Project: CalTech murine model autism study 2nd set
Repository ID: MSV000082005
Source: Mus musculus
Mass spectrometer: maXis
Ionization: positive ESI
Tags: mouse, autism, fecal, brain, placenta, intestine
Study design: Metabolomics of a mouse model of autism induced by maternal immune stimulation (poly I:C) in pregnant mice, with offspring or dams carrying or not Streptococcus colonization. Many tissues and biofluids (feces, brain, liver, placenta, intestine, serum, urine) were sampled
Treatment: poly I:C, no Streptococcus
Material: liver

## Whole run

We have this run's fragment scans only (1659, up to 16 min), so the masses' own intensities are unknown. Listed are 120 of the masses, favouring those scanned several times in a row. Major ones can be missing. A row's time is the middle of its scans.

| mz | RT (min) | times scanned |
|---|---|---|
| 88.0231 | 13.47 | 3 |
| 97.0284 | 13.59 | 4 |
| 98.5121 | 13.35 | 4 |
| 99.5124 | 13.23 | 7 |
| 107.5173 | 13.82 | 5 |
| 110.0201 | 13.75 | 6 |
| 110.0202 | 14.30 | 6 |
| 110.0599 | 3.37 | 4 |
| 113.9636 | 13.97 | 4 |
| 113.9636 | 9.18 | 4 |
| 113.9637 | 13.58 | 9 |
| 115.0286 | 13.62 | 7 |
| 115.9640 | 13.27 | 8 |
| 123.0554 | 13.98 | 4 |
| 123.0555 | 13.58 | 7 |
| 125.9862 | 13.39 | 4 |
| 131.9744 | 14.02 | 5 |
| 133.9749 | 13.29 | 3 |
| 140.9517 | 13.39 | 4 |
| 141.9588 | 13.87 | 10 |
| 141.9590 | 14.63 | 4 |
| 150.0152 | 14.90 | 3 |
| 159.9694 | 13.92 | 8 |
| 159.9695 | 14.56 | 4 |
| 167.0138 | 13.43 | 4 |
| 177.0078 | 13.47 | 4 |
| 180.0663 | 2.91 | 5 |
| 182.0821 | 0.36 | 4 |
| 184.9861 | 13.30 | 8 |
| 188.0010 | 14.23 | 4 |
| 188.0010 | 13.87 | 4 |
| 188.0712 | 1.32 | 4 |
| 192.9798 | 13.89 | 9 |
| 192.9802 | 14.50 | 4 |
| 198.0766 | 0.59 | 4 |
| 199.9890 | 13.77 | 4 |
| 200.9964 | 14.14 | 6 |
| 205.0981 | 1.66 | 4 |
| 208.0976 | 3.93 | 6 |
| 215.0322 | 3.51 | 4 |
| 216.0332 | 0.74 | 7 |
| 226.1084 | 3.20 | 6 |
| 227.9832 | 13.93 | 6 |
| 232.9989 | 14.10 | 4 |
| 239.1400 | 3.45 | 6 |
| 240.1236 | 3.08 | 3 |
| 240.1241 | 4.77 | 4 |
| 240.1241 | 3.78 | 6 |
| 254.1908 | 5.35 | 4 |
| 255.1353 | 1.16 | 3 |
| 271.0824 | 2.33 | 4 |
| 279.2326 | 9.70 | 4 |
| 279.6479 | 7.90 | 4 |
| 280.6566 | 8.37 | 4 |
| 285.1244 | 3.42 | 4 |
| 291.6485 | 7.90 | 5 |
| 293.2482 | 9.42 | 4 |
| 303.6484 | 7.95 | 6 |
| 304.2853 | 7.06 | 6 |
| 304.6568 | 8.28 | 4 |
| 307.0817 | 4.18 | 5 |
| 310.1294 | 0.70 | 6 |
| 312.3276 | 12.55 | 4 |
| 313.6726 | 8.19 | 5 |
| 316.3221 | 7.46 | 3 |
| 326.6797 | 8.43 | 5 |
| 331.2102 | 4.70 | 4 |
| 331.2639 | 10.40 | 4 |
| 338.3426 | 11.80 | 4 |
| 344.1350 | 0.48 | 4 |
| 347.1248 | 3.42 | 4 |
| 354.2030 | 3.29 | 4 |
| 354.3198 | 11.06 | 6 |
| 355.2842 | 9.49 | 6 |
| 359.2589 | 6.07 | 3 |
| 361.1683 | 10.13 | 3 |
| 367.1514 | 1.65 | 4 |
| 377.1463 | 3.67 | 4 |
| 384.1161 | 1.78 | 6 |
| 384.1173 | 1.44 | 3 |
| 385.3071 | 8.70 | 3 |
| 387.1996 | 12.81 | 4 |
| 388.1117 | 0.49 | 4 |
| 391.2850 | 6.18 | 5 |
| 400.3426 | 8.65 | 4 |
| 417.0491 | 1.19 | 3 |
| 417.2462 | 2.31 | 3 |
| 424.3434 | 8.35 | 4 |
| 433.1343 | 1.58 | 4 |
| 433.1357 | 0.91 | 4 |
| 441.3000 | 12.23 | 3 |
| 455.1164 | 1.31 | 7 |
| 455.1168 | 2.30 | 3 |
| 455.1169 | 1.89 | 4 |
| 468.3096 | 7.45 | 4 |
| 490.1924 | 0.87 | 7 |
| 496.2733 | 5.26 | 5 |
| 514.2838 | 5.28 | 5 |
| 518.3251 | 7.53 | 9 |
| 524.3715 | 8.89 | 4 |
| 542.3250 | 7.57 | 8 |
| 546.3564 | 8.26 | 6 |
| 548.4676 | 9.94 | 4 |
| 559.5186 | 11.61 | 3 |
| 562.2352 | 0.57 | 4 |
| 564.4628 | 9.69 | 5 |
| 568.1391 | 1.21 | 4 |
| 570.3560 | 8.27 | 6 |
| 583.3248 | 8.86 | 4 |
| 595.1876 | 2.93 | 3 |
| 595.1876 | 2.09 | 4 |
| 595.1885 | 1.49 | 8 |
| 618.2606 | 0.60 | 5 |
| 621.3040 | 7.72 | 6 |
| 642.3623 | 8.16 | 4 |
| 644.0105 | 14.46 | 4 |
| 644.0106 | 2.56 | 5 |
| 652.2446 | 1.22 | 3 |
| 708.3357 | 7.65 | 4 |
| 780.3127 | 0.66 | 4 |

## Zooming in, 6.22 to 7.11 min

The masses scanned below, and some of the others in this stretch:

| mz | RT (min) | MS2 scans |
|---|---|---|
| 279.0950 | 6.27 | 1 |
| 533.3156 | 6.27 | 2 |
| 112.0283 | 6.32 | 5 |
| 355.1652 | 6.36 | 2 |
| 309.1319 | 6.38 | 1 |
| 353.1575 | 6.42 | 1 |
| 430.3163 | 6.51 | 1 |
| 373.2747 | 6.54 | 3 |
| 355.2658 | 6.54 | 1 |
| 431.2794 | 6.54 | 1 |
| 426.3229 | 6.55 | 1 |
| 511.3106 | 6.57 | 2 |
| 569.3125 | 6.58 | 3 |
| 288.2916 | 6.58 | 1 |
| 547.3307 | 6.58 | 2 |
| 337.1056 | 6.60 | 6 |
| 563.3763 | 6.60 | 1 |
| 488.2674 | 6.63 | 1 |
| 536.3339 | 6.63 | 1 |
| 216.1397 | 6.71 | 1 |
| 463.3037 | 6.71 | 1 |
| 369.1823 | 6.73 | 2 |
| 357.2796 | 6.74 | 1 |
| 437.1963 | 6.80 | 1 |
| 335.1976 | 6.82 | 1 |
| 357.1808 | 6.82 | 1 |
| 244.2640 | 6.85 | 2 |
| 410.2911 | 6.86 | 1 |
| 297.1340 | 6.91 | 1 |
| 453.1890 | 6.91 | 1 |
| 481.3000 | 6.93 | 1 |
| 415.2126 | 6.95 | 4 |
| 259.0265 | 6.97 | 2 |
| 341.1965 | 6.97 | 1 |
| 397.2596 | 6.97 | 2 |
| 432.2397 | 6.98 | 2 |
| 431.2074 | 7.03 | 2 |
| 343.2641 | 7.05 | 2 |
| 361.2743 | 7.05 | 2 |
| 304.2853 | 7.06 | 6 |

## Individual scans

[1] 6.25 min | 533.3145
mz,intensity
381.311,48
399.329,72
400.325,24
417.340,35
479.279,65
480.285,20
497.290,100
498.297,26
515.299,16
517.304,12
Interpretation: The ion is C27H49O8S+.

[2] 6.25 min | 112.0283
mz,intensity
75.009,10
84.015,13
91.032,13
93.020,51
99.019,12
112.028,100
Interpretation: Fragments with one fitting formula: 99.019 C3H3N2O2+.

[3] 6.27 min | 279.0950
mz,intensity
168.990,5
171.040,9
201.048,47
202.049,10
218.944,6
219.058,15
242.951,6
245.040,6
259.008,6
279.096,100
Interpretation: [M+H]+ of C18H15OP, probably Triphenylphosphine oxide, O=P(c1ccccc1)(c1ccccc1)c1ccccc1.

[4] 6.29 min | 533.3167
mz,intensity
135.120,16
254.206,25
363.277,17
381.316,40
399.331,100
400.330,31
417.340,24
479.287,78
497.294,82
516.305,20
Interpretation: C27H49O8S+; most likely C27H48O8S as [M+H]+. No structure assigned. Confidence 0.81.
Peak assignments:
363.277: C19H39O6+
399.331: C24H47O2S+
417.340: C24H49O3S+
479.287: C27H43O5S+ loss of 3 H2O
497.294: C27H45O6S+ loss of 2 H2O

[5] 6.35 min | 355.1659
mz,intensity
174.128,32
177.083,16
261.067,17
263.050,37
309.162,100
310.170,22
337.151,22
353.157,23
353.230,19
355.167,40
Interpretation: C20H23N2O4+; most likely C20H22N2O4 as [M+H]+. No structure assigned.

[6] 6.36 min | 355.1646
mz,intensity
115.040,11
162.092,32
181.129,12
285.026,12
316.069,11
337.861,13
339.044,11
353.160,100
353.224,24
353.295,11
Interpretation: Tentative composition C20H23N2O4+. This scan alone may not settle the call. Much of the strong signal is not assigned to this ion.

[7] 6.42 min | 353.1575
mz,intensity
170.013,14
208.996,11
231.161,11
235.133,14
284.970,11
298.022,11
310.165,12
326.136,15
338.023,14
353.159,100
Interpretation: Tentative composition C16H26NaO7+.

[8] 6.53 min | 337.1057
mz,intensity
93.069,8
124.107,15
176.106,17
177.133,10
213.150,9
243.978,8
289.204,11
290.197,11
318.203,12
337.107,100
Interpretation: No confident match or formula.

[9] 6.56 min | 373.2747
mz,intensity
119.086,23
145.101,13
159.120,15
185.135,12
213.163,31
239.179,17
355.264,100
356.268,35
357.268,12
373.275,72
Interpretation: The ion is C24H37O3+. Confidence 1.00.
Peak assignments:
119.086: C9H11+
145.101: C11H13+
213.163: C16H21+
239.179: C18H23+
355.264: C24H35O2+ loss of H2O
373.275: C24H37O3+ precursor

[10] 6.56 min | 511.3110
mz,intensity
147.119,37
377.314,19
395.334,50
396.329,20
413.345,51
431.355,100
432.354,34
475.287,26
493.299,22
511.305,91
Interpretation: Neutral losses: H2O to 493.299, 2 H2O to 475.287, SO3 to 431.355.

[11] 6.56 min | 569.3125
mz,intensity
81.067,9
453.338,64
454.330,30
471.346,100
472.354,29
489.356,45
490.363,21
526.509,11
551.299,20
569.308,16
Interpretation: C28H50NaO8S+; most likely C28H50O8S as [M+Na]+. No structure assigned. Confidence 0.91.
Peak assignments:
471.346: C28H48NaO4+ loss of H2O4S
489.356: C28H50NaO5+ loss of SO3
551.299: C28H48NaO7S+ loss of H2O
569.308: C28H50NaO8S+ precursor

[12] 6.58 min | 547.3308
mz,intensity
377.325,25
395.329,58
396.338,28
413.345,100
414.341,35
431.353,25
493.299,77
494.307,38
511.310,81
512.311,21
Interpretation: Comes out with scan 11, and the two masses fit one molecule, C28H50O8S, as [M+Na]+ there and [M+H]+ here. That would make the ion C28H51O8S+.
Peak assignments:
413.345: C25H49O2S+
431.353: C25H51O3S+
493.299: C28H45O5S+ loss of 3 H2O
511.310: C28H47O6S+ loss of 2 H2O

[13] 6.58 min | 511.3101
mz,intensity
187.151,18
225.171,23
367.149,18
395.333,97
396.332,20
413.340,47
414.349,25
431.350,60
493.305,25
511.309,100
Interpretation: Tentative composition C28H47O6S+.

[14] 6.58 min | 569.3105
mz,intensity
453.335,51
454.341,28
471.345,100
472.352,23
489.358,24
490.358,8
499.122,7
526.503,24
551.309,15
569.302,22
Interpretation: Tentative composition C28H50NaO8S+. Confidence 0.89.
Peak assignments:
453.335: C25H50NaO3S+
471.345: C28H48NaO4+ loss of H2O4S
489.358: C28H50NaO5+ loss of SO3

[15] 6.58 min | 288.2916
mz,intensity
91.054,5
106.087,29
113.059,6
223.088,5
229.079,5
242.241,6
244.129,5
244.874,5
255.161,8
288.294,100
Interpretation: Fragments with one fitting formula: 106.087 C4H12NO2+.

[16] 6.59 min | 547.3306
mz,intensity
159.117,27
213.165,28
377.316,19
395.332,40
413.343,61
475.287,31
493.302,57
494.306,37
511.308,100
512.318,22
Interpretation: Comes out with scan 11, and the two masses fit one molecule, C28H50O8S, as [M+Na]+ there and [M+H]+ here. So this ion is probably C28H51O8S+.
Peak assignments:
159.117: C12H15+
213.165: C16H21+
395.332: C25H47OS+
413.343: C25H49O2S+
475.287: C28H43O4S+
493.302: C28H45O5S+ loss of 3 H2O
511.308: C28H47O6S+ loss of 2 H2O

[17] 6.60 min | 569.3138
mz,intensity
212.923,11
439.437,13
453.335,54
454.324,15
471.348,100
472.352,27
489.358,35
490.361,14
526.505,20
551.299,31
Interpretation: Tentative composition C28H50NaO8S+. This scan alone may not settle the call. Confidence 0.87.
Peak assignments:
453.335: C25H50NaO3S+
471.348: C28H48NaO4+ loss of H2O4S
489.358: C28H50NaO5+ loss of SO3
551.299: C28H48NaO7S+ loss of H2O

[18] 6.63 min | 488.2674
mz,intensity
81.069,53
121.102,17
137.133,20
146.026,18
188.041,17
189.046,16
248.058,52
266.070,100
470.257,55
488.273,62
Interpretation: Neutral losses: H2O to 470.257. Fragments with one fitting formula: 137.133 C10H17+, 121.102 C9H13+.

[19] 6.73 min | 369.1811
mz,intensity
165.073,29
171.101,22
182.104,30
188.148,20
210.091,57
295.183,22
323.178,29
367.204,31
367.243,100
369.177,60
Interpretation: Neutral losses: CH2O2 to 323.178.

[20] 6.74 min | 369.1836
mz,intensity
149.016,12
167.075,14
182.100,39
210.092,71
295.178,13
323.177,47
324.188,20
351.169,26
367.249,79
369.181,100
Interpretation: C21H25N2O4+; most likely C21H24N2O4 as [M+H]+. No structure assigned.

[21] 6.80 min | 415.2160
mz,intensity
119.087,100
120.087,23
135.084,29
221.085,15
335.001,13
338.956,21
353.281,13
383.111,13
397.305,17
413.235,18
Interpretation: Tentative composition C24H31O6+. This scan alone may not settle the call. Much of the strong signal is not assigned to this ion.

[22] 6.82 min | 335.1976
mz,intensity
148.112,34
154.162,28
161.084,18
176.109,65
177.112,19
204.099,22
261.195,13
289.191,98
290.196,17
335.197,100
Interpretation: C18H27N2O4+; most likely C18H26N2O4 as [M+H]+. No structure assigned. Confidence 0.88.
Peak assignments:
148.112: C10H14N+
176.109: C11H14NO+
289.191: C17H25N2O2+ loss of CH2O2
335.197: C18H27N2O4+ precursor

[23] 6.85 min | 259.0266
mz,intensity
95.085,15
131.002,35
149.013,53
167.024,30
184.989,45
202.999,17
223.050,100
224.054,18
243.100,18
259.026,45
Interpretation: Reads as metal adduct ion. Confidence 0.63.

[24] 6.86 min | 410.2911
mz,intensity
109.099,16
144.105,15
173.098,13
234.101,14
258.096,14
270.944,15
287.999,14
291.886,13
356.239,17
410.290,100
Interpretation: Tentative composition C23H40NO5+. Much of the strong signal is not assigned to this ion.

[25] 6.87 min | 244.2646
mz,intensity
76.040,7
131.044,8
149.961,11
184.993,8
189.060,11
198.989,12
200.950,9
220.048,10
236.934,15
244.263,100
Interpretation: Tentative composition C15H34NO+. This scan alone may not settle the call.

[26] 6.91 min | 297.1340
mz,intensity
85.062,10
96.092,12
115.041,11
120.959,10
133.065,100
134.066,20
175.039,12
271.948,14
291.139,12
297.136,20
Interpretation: Tentative composition C15H21O6+. May be an in-source fragment.

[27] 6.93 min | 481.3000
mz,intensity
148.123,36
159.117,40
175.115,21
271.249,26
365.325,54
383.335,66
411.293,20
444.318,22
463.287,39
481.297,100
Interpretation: Neutral losses: H2O to 463.287. Fragments with one fitting formula: 159.117 C12H15+.

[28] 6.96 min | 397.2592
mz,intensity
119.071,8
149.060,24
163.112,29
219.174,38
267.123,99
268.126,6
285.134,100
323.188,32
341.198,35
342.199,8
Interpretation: Tentatively CC(C)(C)c1cc(CCC(=O)OCC(CO)(CO)CO)cc(C(C)(C)C)c1O or a related isomer (C22H36O6, [M+H]+). Confidence 0.53.
Structure candidates for C22H36O6 [M+H]+, most likely first:
CC(C)(C)c1cc(CCC(=O)OCC(CO)(CO)CO)cc(C(C)(C)C)c1O 45%
other 55%
Peak assignments:
119.071: C5H11O3+
149.060: C9H9O2+
163.112: C11H15O+
219.174: C15H23O+
267.123: C14H19O5+
285.134: C14H21O6+
323.188: C18H27O5+ loss of C4H10O
341.198: C18H29O6+ loss of C4H8

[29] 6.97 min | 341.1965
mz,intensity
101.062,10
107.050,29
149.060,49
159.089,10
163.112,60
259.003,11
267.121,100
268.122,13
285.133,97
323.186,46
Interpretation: Neutral losses: H2O to 323.186, C4H8 to 285.133. Fragments with one fitting formula: 107.050 C7H7O+.

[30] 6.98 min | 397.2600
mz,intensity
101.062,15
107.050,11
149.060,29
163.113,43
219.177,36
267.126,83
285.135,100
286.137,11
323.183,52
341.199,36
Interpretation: Tentative composition C22H37O6+. This scan alone may not settle the call. Confidence 0.73.
Structure candidates for C22H36O6 [M+H]+, most likely first:
CC(C)(C)c1cc(CCC(=O)OCC(CO)(CO)CO)cc(C(C)(C)C)c1O 24%
other 76%
Peak assignments:
107.050: C7H7O+
149.060: C9H9O2+
163.113: C11H15O+
285.135: C14H21O6+
341.199: C18H29O6+ loss of C4H8

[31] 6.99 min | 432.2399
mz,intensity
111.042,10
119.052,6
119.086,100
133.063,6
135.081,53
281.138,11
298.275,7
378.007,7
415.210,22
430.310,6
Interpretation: Tentative composition C24H34NO6+. Confidence 0.57.
Peak assignments:
119.086: C9H11+
135.081: C9H11O+
281.138: C15H21O5+
415.210: C24H31O6+ loss of NH3

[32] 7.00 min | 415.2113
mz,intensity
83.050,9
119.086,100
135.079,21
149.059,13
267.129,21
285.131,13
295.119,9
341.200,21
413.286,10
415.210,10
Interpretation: C24H31O6+; most likely C24H30O6 as [M+H]+. No structure assigned. This scan alone may not settle the call. Confidence 0.78.
Peak assignments:
83.050: C5H7O+
119.086: C9H11+
149.059: C9H9O2+
295.119: C15H19O6+
415.210: C24H31O6+ precursor

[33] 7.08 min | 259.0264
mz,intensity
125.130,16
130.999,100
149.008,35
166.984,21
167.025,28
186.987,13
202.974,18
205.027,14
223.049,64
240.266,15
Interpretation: Probably not a sample metabolite as such: iron adduct ion, FeC9H15O5+. This scan alone may not settle the call. Confidence 0.73.

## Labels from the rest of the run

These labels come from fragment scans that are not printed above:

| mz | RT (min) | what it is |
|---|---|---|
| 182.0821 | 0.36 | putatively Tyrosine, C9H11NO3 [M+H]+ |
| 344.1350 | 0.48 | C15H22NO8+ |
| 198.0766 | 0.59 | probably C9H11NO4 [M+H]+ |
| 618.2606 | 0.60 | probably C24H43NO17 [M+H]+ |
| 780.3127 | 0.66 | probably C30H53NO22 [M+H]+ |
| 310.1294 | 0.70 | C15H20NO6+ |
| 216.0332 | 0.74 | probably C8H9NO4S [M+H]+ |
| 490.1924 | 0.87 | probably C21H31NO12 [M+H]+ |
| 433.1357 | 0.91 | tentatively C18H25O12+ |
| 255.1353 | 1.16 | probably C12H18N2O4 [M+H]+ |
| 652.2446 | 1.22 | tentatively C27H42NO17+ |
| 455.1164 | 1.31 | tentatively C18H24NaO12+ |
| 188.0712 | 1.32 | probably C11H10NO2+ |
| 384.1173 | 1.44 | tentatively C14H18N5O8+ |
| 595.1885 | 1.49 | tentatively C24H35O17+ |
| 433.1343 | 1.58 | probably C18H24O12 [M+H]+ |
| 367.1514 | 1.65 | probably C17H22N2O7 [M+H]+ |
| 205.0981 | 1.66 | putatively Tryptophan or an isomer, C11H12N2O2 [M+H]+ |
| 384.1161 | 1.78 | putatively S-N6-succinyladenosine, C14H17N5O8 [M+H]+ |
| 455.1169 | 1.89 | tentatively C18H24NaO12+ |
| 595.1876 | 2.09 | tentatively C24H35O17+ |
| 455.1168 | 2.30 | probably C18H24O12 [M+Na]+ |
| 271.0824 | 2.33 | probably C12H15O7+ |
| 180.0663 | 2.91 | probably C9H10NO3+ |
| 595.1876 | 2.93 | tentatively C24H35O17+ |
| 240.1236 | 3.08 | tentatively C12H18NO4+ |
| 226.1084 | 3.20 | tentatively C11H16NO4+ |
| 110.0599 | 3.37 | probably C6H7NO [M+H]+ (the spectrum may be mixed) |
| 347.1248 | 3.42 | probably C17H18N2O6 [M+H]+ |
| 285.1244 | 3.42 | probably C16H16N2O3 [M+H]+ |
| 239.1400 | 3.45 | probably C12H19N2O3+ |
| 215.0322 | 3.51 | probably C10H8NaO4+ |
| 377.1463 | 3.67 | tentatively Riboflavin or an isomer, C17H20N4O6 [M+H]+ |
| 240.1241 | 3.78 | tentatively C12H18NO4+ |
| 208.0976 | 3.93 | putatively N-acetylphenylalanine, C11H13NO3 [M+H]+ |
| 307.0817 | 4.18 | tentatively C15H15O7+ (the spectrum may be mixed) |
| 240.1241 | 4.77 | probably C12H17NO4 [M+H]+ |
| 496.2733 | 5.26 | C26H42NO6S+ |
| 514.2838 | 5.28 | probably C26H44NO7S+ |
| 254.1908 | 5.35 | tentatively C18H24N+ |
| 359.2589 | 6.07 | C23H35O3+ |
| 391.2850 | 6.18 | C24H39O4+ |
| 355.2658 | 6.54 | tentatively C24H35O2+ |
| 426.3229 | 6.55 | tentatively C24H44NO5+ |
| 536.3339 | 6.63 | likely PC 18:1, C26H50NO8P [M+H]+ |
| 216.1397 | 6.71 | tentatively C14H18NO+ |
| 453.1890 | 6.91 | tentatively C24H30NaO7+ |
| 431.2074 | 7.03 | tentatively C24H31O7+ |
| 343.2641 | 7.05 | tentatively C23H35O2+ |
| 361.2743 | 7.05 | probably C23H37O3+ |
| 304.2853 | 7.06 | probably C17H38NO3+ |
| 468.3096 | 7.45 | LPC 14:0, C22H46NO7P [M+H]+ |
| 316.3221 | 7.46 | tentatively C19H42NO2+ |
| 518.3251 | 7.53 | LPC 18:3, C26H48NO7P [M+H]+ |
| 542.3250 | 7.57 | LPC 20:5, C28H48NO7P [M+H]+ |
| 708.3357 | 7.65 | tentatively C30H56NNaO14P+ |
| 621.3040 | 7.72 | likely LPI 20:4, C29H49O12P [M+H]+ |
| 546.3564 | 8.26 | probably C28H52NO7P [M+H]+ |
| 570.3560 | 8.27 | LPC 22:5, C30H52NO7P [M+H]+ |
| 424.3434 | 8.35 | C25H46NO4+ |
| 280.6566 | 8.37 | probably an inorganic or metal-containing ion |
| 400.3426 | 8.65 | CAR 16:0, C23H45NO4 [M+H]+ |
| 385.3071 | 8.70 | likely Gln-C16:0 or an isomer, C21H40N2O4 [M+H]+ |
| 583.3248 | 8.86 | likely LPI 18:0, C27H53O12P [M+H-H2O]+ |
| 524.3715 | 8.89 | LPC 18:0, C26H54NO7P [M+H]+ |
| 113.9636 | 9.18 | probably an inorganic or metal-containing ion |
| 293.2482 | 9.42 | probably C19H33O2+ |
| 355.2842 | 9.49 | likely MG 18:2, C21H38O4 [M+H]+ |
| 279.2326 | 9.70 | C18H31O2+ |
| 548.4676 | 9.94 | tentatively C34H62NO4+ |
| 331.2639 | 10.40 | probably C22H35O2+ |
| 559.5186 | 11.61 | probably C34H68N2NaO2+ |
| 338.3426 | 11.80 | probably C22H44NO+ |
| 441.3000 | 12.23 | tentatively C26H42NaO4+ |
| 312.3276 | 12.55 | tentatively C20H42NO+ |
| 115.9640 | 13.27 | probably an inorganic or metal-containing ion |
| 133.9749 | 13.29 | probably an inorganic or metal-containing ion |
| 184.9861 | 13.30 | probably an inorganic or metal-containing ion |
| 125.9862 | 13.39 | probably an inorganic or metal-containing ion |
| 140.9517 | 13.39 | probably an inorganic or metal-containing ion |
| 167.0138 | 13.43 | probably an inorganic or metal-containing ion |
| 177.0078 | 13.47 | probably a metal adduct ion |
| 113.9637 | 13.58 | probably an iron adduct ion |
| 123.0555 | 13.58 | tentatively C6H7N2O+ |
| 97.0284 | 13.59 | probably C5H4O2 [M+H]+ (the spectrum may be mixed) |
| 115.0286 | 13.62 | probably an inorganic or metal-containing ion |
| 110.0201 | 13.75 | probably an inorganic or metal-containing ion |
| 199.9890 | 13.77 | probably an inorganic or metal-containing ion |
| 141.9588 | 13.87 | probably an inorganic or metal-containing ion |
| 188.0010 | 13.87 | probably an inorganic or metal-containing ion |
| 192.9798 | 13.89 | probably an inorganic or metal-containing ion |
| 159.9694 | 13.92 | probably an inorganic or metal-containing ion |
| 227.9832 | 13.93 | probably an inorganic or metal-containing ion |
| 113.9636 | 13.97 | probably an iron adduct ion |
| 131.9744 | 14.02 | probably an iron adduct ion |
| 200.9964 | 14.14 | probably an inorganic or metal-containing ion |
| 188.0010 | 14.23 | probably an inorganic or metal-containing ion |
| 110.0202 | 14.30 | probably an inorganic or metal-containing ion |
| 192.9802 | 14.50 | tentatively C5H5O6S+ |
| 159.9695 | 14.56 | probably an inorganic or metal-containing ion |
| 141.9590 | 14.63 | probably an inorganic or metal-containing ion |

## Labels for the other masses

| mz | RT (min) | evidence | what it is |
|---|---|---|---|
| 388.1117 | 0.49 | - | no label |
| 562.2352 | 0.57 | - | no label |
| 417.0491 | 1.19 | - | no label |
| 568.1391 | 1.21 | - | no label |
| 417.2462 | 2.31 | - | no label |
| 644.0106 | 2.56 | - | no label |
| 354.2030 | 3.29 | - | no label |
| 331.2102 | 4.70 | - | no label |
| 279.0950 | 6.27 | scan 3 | likely Triphenylphosphine oxide, C18H15OP [M+H]+, usually a lab contaminant |
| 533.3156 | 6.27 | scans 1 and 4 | probably C27H48O8S [M+H]+ |
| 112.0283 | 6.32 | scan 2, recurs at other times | no label (perhaps background, or a peak's tail) |
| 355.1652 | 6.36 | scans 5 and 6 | probably C20H22N2O4 [M+H]+ |
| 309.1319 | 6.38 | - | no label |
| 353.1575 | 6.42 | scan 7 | tentatively C16H26NaO7+ |
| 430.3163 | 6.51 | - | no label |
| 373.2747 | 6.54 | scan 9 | C24H37O3+ |
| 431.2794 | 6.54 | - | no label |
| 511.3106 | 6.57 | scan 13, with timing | probably [M+H-2H2O]+ of the molecule that gives 547.3307 (C28H50O8S) |
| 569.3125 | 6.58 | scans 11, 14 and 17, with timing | probably [M+Na]+ of the molecule that gives 547.3307 (C28H50O8S) |
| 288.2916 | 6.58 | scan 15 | no label |
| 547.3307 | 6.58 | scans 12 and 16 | probably C28H50O8S [M+H]+ |
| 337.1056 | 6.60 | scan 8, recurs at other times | no label (perhaps background, or a peak's tail) |
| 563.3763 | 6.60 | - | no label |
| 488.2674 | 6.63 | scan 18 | no label |
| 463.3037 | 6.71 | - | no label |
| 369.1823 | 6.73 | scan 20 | probably C21H24N2O4 [M+H]+ |
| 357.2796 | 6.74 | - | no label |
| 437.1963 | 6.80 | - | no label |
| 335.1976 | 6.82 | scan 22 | probably C18H26N2O4 [M+H]+ |
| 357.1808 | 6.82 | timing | probably [M+Na]+ of the molecule that gives 335.1976 (C18H26N2O4) |
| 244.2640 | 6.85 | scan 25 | tentatively C15H34NO+ |
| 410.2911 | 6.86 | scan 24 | tentatively C23H40NO5+ (the spectrum may be mixed) |
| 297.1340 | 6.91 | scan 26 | tentatively C15H21O6+ |
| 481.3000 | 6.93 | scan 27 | no label |
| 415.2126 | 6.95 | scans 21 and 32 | probably C24H30O6 [M+H]+ |
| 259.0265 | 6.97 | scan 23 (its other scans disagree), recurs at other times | probably a metal adduct ion (perhaps background, or a peak's tail) |
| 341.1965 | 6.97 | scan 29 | no label |
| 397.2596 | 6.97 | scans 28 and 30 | tentatively CC(C)(C)c1cc(CCC(=O)OCC(CO)(CO)CO)cc(C(C)(C)C)c1O or an isomer, C22H36O6 [M+H]+, usually a lab contaminant |
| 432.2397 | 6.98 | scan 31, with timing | probably [M+NH4]+ of the molecule that gives 415.2126 (C24H30O6) |
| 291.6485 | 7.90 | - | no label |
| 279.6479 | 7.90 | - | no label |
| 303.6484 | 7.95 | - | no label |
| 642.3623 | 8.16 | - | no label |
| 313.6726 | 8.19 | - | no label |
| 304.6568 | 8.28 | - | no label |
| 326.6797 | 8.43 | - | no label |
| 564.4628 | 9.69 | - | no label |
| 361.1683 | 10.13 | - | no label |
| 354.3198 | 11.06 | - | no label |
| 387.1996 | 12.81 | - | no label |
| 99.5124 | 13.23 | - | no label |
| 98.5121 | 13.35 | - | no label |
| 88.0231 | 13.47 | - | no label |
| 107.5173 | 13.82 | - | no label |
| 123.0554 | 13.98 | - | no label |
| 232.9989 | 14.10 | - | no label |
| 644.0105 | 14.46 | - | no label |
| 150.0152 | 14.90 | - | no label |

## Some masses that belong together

- At 6.58 min, 3 masses probably come from one molecule, C28H50O8S: 547.3307 [M+H]+, 569.3125 [M+Na]+ and 511.3106 [M+H-2H2O]+.
- At 6.82 min, 2 masses probably come from one molecule, C18H26N2O4: 335.1976 [M+H]+ and 357.1808 [M+Na]+.
- At 6.95 min, 2 masses probably come from one molecule, C24H30O6: 415.2126 [M+H]+ and 432.2397 [M+NH4]+.